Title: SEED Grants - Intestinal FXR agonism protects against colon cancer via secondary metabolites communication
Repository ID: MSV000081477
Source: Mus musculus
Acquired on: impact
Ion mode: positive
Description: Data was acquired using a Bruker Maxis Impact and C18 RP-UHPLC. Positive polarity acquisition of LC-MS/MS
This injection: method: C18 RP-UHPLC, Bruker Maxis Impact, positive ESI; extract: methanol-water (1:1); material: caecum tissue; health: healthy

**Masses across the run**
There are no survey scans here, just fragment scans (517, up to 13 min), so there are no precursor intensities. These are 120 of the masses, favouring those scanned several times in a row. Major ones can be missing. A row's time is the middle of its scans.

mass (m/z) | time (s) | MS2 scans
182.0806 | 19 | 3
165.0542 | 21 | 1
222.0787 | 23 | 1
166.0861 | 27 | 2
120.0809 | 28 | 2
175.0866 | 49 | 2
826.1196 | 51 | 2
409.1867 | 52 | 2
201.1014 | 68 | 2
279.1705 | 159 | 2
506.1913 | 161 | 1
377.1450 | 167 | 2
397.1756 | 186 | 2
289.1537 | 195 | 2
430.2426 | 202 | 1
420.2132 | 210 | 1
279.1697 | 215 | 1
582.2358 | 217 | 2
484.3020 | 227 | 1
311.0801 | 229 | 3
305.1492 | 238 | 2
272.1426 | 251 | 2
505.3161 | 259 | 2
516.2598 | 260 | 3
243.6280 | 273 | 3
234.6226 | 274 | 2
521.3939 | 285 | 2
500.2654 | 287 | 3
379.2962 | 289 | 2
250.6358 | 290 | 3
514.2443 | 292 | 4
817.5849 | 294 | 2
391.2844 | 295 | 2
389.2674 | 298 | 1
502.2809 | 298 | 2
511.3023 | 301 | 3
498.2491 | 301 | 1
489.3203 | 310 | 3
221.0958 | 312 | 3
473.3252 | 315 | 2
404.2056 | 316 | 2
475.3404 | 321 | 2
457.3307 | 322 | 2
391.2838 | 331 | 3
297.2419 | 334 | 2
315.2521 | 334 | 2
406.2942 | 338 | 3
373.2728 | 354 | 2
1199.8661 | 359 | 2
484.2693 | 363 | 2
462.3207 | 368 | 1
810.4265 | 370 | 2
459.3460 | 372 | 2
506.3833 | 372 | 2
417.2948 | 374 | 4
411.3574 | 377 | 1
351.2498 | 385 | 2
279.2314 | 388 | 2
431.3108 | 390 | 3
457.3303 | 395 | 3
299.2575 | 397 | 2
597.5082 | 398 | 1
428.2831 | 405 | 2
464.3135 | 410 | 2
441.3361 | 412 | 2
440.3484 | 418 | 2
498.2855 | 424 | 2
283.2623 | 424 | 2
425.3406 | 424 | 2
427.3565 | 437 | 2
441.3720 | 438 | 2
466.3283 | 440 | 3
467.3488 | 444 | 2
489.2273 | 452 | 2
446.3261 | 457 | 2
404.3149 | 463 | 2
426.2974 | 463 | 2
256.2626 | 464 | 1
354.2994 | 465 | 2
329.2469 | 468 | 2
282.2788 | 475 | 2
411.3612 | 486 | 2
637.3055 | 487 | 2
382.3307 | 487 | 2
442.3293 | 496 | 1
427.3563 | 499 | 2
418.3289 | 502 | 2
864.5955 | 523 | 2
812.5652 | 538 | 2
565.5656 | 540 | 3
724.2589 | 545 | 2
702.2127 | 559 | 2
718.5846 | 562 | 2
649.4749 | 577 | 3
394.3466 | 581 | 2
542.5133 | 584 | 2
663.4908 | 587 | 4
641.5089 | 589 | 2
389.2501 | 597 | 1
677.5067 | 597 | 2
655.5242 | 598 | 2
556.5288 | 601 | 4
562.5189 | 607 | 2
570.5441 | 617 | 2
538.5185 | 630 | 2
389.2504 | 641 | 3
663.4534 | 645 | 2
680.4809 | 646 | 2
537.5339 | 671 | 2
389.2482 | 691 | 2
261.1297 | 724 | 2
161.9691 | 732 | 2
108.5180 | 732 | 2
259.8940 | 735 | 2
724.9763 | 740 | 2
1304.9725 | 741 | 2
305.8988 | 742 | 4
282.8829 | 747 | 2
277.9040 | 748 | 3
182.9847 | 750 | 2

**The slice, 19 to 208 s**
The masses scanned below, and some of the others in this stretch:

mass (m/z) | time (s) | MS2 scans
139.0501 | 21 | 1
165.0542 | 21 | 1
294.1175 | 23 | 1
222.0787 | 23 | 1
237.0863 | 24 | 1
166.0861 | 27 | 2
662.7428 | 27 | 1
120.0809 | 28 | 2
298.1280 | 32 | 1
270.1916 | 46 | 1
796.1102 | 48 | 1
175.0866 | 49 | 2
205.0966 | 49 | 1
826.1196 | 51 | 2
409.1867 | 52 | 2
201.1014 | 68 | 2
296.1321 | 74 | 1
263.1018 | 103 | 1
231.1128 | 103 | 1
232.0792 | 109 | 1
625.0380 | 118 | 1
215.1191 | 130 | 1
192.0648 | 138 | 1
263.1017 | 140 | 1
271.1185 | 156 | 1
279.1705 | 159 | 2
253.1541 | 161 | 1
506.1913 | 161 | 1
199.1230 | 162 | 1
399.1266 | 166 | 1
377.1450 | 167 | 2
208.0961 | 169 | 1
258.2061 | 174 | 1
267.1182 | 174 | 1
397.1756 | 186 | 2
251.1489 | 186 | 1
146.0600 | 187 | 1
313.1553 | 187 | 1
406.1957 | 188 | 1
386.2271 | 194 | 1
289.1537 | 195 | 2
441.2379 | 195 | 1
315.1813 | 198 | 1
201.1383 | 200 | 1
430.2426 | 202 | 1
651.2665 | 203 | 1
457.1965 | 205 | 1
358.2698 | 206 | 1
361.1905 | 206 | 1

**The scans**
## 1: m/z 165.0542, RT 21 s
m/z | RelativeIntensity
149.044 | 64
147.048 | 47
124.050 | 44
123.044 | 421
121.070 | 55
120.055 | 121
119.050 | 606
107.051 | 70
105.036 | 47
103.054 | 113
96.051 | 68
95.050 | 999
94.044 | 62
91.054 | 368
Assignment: Ion formula C9H9O3+; adduct and structure open. A better scan would help confirm this.

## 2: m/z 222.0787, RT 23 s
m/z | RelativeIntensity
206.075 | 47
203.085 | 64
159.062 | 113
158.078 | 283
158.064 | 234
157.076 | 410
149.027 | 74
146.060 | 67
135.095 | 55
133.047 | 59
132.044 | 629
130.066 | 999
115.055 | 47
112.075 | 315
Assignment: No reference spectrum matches. No formula scored well. Losses from the precursor: CH2O2 + H2O to 158.064. Fragments with one fitting formula: 157.076 C10H9N2+.

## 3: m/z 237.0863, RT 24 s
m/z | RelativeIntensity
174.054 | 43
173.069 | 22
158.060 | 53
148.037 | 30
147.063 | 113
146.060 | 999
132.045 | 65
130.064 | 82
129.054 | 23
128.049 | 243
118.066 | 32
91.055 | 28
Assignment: Likely formula C11H12N2O4 ([M+H]+, ion C11H13N2O4+).
Annotated peaks:
  158.060 C10H8NO+
  146.060 C9H8NO+
  132.045 C8H6NO+
  130.064 C9H8N+
  128.049 C9H6N+
Ranked candidates for C11H12N2O4 [M+H]+:
  3-(3-hydroxy-2-oxo-2,3-dihydro-1H-indol-3-yl)-alanine, NC(CC1(O)C(=O)Nc2ccccc21)C(=O)O (31%)
  O=C(O)C1CC2c3ccccc3N(O)C2(O)N1 (11%)
  2-amino-3-(3,4-dihydroxyindol-3-yl)propanoic acid, NC(CC1(O)C=Nc2cccc(O)c21)C(=O)O (4%)
  none of these (54%)

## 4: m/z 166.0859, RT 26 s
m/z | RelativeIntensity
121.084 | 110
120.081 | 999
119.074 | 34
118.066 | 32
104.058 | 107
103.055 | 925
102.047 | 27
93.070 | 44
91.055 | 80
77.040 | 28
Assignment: Level 2: Phenylalanine | C9H11NO2 | [M+H]+ | NC(Cc1ccccc1)C(=O)O.
Annotated peaks:
  120.081 C8H10N+ phenylalanine immonium
  103.055 C8H7+
  93.070 C7H9+ (*Cc1ccccc1)

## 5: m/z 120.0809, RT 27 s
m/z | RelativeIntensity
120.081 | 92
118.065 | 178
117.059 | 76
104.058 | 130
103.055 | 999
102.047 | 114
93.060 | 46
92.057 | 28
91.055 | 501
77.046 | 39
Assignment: Ion formula C8H10N+; adduct and structure open. A better scan would help confirm this.
Annotated peaks:
  120.081 precursor
  103.055 C8H7+
  102.047 C8H6+•

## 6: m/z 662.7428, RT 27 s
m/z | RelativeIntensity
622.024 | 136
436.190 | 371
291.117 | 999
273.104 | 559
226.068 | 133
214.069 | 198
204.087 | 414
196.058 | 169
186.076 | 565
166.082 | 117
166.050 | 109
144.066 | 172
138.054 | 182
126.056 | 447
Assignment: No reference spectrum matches. No formula scored well. Fragments with one fitting formula: 138.054 C7H8NO2+.

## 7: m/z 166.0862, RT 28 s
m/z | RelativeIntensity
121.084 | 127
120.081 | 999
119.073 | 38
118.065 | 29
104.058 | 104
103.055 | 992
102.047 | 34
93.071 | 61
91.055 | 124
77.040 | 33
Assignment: Tentatively Phenylalanine, NC(Cc1ccccc1)C(=O)O (C9H11NO2, [M+H]+).
Annotated peaks:
  120.081 C8H10N+
  103.055 C8H7+
  93.071 C7H9+
  91.055 C7H7+
Ranked candidates for C9H11NO2 [M+H]+:
  Phenylalanine, NC(Cc1ccccc1)C(=O)O (67%)
  none of these (33%)

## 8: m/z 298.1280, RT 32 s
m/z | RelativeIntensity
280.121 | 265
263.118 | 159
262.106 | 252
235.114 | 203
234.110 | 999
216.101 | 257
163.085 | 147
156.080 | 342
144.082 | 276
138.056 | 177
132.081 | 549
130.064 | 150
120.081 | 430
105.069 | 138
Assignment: Likely formula C14H19NO6 ([M+H]+, ion C14H20NO6+).
Annotated peaks:
  262.106 C14H16NO4+
  156.080 C11H10N+
  138.056 C7H8NO2+
  132.081 C9H10N+
  130.064 C9H8N+
  120.081 C8H10N+
Ranked candidates for C14H19NO6 [M+H]+:
  O=C(O)C(Cc1ccccc1)NCC1(O)OCC(O)C1O (28%)
  O=CC(NC(Cc1ccccc1)C(=O)O)C(O)C(O)CO (in silico) (5%)
  O=C(O)C(Cc1ccccc1)N=CC(O)C(O)C(O)CO (in silico) (3%)
  none of these (64%)

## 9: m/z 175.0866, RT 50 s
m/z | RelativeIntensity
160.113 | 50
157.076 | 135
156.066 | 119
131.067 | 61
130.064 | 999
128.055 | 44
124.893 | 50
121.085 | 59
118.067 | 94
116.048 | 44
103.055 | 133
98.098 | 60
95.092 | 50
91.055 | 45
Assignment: Likely formula C10H10N2O ([M+H]+, ion C10H11N2O+). A better scan would help confirm this.
Annotated peaks:
  157.076 C10H9N2+
  130.064 C9H8N+
Ranked candidates for C10H10N2O [M+H]+:
  2-amino-1-(1H-indol-3-yl)ethanone, NCC(=O)c1c[nH]c2ccccc12 (31%)
  none of these (69%)

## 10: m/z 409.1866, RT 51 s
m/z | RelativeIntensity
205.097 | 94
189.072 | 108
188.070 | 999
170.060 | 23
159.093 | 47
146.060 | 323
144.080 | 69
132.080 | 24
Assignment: Ion formula C22H25N4O4+; adduct and structure open.
Annotated peaks:
  205.097 C11H13N2O2+
  188.070 C11H10NO2+
  146.060 C9H8NO+
  144.080 C10H10N+

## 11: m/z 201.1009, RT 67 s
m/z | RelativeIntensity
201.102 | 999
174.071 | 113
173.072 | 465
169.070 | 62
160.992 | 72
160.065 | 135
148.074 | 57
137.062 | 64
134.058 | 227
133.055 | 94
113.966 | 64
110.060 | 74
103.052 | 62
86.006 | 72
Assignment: Ion formula C12H13N2O+; adduct and structure open. A better scan would help confirm this.

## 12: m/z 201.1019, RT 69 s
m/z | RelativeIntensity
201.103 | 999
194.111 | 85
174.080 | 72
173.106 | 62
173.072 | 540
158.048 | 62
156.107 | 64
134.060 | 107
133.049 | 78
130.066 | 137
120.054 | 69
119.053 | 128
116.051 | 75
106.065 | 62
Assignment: Tentative composition C12H13N2O+.

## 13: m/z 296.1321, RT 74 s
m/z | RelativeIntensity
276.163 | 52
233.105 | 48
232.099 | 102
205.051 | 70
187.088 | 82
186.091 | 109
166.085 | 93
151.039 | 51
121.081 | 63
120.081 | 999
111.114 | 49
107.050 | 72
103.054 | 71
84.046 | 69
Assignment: Tentative composition C14H19N2O5+. The selected precursor is its M+1 isotope peak.

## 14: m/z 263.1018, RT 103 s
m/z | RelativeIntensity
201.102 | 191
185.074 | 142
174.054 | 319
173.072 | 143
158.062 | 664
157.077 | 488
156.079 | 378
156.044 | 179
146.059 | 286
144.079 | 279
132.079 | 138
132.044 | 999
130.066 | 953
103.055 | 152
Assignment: Likely formula C13H14N2O4 ([M+H]+, ion C13H15N2O4+). A better scan would help confirm this.
Annotated peaks:
  201.102 C12H13N2O+
  174.054 C10H8NO2+
  156.044 C10H6NO+
  146.059 C9H8NO+
  132.044 C8H6NO+
  130.066 C9H8N+
  103.055 C8H7+
Ranked candidates for C13H14N2O4 [M+H]+:
  CC(=O)N1C(C(=O)O)CC2(O)c3ccccc3NC12 (24%)
  none of these (76%)

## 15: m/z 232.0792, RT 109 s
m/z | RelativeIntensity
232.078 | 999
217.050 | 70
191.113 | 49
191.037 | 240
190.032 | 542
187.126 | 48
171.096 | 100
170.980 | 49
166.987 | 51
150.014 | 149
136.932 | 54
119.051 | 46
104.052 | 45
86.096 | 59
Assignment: Ion formula C13H14NOS+; adduct and structure open. A better scan would help confirm this.
Annotated peaks:
  232.078 precursor
  190.032 C10H8NOS+
  150.014 C8H6OS+•

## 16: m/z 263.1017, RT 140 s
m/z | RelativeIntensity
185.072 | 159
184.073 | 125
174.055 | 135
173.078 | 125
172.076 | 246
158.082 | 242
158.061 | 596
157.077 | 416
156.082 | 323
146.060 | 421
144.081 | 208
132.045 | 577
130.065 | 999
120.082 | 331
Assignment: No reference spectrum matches. No formula scored well. Fragments with one fitting formula: 130.065 C9H8N+.

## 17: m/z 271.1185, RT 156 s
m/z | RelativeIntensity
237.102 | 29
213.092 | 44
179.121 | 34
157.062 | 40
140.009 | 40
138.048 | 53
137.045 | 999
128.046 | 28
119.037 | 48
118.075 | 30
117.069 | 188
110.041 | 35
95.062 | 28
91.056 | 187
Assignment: Tentative composition C14H15N4O2+.
Annotated peaks:
  137.045 C5H5N4O+
  117.069 C9H9+

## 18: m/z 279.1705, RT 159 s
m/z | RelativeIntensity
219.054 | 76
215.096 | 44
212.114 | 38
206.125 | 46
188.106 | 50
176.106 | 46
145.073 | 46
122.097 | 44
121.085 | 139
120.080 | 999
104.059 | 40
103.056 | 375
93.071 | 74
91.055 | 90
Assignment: Tentatively 2-[[(2S)-2-amino-3-phenylpropanoyl]amino]hexanoic acid, CCCCC(NC(=O)C(N)Cc1ccccc1)C(=O)O or a related isomer (C15H22N2O3, [M+H]+). Likely class: Carboxylic acids and derivatives.
Annotated peaks:
  188.106 C12H14NO+
  176.106 C11H14NO+
  122.097 C8H12N+
  120.080 C8H10N+
  93.071 C7H9+
  91.055 C7H7+

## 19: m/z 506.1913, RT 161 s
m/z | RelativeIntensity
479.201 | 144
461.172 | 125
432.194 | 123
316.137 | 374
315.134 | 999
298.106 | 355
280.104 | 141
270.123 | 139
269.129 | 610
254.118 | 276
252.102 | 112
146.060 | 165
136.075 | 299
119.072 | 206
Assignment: Likely formula C27H27N3O7 ([M+H]+, ion C27H28N3O7+). Likely class: Carboxylic acids and derivatives.
Annotated peaks:
  461.172 C26H25N2O6+
  315.134 C17H19N2O4+
  298.106 C17H16NO4+
  280.104 C13H16N2O5+•
  270.123 C15H16N3O2+
  269.129 C16H17N2O2+
  254.118 C16H16NO2+
  252.102 C16H14NO2+
  146.060 C9H8NO+
  136.075 C8H10NO+
  119.072 C8H9N+•
Ranked candidates for C27H27N3O7 [M+H]+:
  NC1Cc2ccc(O)c(c2)Oc2ccc(cc2)CC(C(=O)O)NC(=O)C(Cc2ccc(O)cc2)NC1=O (in silico) (14%)
  NC1Cc2ccc(cc2)Oc2cc(ccc2O)CC(C(=O)O)N=C(O)C(Cc2ccc(O)cc2)N=C1O (in silico) (3%)
  none of these (83%)

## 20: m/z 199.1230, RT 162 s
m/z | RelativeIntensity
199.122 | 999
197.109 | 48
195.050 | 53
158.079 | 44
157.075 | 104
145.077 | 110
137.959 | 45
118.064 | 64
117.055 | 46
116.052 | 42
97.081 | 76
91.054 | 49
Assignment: Ion formula C13H15N2+; adduct and structure open. A better scan would help confirm this.

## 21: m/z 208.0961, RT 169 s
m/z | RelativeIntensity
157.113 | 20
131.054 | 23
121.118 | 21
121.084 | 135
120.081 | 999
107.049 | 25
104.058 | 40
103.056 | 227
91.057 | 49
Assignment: Neutral formula C11H13NO3 ([M+H]+); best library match N-acetylphenylalanine, SMILES CC(=O)NC(Cc1ccccc1)C(=O)O.
Annotated peaks:
  120.081 C8H10N+ phenylalanine immonium
  107.049 C7H7O+

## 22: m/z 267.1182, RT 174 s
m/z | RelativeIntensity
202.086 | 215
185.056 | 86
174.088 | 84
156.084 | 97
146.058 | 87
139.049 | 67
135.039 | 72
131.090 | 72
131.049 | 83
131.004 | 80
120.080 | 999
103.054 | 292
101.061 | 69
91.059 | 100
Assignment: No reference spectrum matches. Ranked ion formulas (unconfirmed): C9H19N2O7+, score 0.20. Fragments with one fitting formula: 103.054 C8H7+.

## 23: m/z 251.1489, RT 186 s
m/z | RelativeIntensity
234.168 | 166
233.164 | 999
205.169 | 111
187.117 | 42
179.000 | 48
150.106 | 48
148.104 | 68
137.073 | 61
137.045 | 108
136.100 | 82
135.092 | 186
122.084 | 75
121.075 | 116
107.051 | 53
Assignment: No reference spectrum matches. No formula scored well. Fragments with one fitting formula: 135.092 C8H11N2+, 121.075 C7H9N2+.

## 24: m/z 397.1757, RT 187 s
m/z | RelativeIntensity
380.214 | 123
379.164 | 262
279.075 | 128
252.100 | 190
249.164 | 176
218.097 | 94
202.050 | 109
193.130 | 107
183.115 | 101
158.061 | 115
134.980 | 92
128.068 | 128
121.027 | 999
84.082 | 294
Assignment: Tentative composition C22H25N2O5+. A better scan would help confirm this.

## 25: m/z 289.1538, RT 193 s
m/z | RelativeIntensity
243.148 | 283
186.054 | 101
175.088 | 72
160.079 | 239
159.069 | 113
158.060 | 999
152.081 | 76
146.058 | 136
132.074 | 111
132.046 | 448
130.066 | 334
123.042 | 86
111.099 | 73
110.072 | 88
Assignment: Likely formula C16H20N2O3 ([M+H]+, ion C16H21N2O3+).
Annotated peaks:
  243.148 C15H19N2O+
  186.054 C11H8NO2+
  158.060 C10H8NO+

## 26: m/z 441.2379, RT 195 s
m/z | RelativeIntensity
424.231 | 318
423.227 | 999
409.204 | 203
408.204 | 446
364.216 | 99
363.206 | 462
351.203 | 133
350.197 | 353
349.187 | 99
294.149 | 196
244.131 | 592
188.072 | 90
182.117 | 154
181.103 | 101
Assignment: Likely formula C25H32N2O5 ([M+H]+, ion C25H33N2O5+).
Annotated peaks:
  423.227 C25H31N2O4+
  408.204 C24H28N2O4+•
  363.206 C23H27N2O2+
  351.203 C19H29NO5+•
  350.197 C19H28NO5+
  294.149 C19H20NO2+
  182.117 C10H16NO2+
Ranked candidates for C25H32N2O5 [M+H]+:
  Ifetroban, CCCCCNC(=O)c1coc(C2C3CCC(O3)C2Cc2ccccc2CCC(=O)O)n1 (16%)
  COc1ccc2c3c1OCC(C)N3C1CC(O)C3(CCOC(C)=O)C=CCN4CCC21C43 (5%)
  none of these (79%)

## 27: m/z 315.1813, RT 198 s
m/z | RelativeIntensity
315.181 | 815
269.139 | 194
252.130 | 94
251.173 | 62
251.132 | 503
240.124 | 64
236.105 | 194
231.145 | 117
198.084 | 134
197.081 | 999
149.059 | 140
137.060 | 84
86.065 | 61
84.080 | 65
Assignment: [M+H]+ of C17H22N4O2: Resiquimod, CCOCc1nc2c(=N)[nH]c3ccccc3c2n1CC(C)(C)O.
Annotated peaks:
  315.181 precursor
  269.139 C15H17N4O+
  236.105 C14H12N4+•
  197.081 C11H9N4+
  149.059 C9H9O2+
  137.060 C8H9O2+
  84.080 C5H10N+
Ranked candidates for C17H22N4O2 [M+H]+:
  Resiquimod, CCOCc1nc2c(=N)[nH]c3ccccc3c2n1CC(C)(C)O (100%)
  none of these (0%)

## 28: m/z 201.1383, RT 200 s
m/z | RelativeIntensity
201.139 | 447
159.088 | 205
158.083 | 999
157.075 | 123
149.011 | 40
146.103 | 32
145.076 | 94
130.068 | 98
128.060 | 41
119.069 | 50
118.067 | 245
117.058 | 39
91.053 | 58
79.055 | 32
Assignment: Likely formula C13H16N2 ([M+H]+, ion C13H17N2+). A better scan would help confirm this.
Annotated peaks:
  201.139 precursor
  158.083 C10H10N2+•
  157.075 C10H9N2+
  145.076 C9H9N2+

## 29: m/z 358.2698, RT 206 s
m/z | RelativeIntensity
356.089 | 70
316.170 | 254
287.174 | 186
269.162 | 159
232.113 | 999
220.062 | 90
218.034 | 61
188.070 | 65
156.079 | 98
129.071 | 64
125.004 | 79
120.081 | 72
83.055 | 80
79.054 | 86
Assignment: Ion formula C18H36N3O4+; adduct and structure open. A better scan would help confirm this. Some main peaks are unassigned, so the spectrum may be mixed.

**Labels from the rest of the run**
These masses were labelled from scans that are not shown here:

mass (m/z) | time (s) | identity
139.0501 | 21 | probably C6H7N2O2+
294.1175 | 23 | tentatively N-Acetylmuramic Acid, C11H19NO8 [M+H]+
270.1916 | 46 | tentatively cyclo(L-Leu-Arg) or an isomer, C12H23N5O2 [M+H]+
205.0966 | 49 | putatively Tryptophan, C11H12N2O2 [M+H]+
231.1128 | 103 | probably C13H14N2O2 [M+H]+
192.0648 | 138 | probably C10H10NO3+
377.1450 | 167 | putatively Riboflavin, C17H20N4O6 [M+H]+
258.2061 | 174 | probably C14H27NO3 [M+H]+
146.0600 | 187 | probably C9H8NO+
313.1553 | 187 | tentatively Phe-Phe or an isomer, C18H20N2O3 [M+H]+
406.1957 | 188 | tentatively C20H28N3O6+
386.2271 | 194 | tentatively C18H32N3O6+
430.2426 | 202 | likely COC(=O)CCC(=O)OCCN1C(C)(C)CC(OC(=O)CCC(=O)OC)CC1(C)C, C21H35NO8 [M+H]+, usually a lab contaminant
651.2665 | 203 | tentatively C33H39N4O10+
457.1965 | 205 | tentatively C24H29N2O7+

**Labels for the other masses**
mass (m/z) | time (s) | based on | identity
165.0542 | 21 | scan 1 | probably C9H9O3+
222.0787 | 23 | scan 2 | unlabelled
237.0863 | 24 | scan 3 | probably C11H12N2O4 [M+H]+
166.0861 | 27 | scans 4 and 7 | putatively Phenylalanine, C9H11NO2 [M+H]+
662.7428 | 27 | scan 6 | unlabelled
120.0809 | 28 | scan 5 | probably C8H10N+
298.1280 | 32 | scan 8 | probably C14H19NO6 [M+H]+
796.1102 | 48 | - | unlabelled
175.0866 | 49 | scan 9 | probably C10H10N2O [M+H]+
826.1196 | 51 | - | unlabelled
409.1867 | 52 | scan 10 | C22H25N4O4+
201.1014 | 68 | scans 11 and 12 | probably C12H13N2O+
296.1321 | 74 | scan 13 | perhaps an isotope peak of C14H19N2O5+
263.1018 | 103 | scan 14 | probably C13H14N2O4 [M+H]+
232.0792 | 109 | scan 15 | probably C13H14NOS+
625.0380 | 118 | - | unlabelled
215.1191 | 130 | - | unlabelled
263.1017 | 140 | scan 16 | unlabelled
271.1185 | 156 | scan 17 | tentatively C14H15N4O2+
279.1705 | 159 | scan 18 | tentatively 2-[[(2S)-2-amino-3-phenylpropanoyl]amino]hexanoic acid or an isomer, C15H22N2O3 [M+H]+
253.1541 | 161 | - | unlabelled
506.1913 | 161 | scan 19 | probably C27H27N3O7 [M+H]+
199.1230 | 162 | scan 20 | probably C13H15N2+
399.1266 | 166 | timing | probably [M+Na]+ of the molecule that gives 377.1450 (putatively Riboflavin)
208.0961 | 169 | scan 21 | putatively N-acetylphenylalanine, C11H13NO3 [M+H]+
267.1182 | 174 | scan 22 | unlabelled
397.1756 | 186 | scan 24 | tentatively C22H25N2O5+
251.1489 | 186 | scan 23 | unlabelled
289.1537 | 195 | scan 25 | probably C16H20N2O3 [M+H]+
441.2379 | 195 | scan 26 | probably C25H32N2O5 [M+H]+
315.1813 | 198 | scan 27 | Resiquimod, C17H22N4O2 [M+H]+
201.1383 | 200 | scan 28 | probably C13H16N2 [M+H]+
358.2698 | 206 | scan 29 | probably C18H36N3O4+ (the spectrum may be mixed)
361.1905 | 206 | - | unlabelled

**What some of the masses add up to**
- At 167 s, 2 masses probably come from one molecule, putatively Riboflavin (C17H20N4O6): 377.1450 [M+H]+ and 399.1266 [M+Na]+.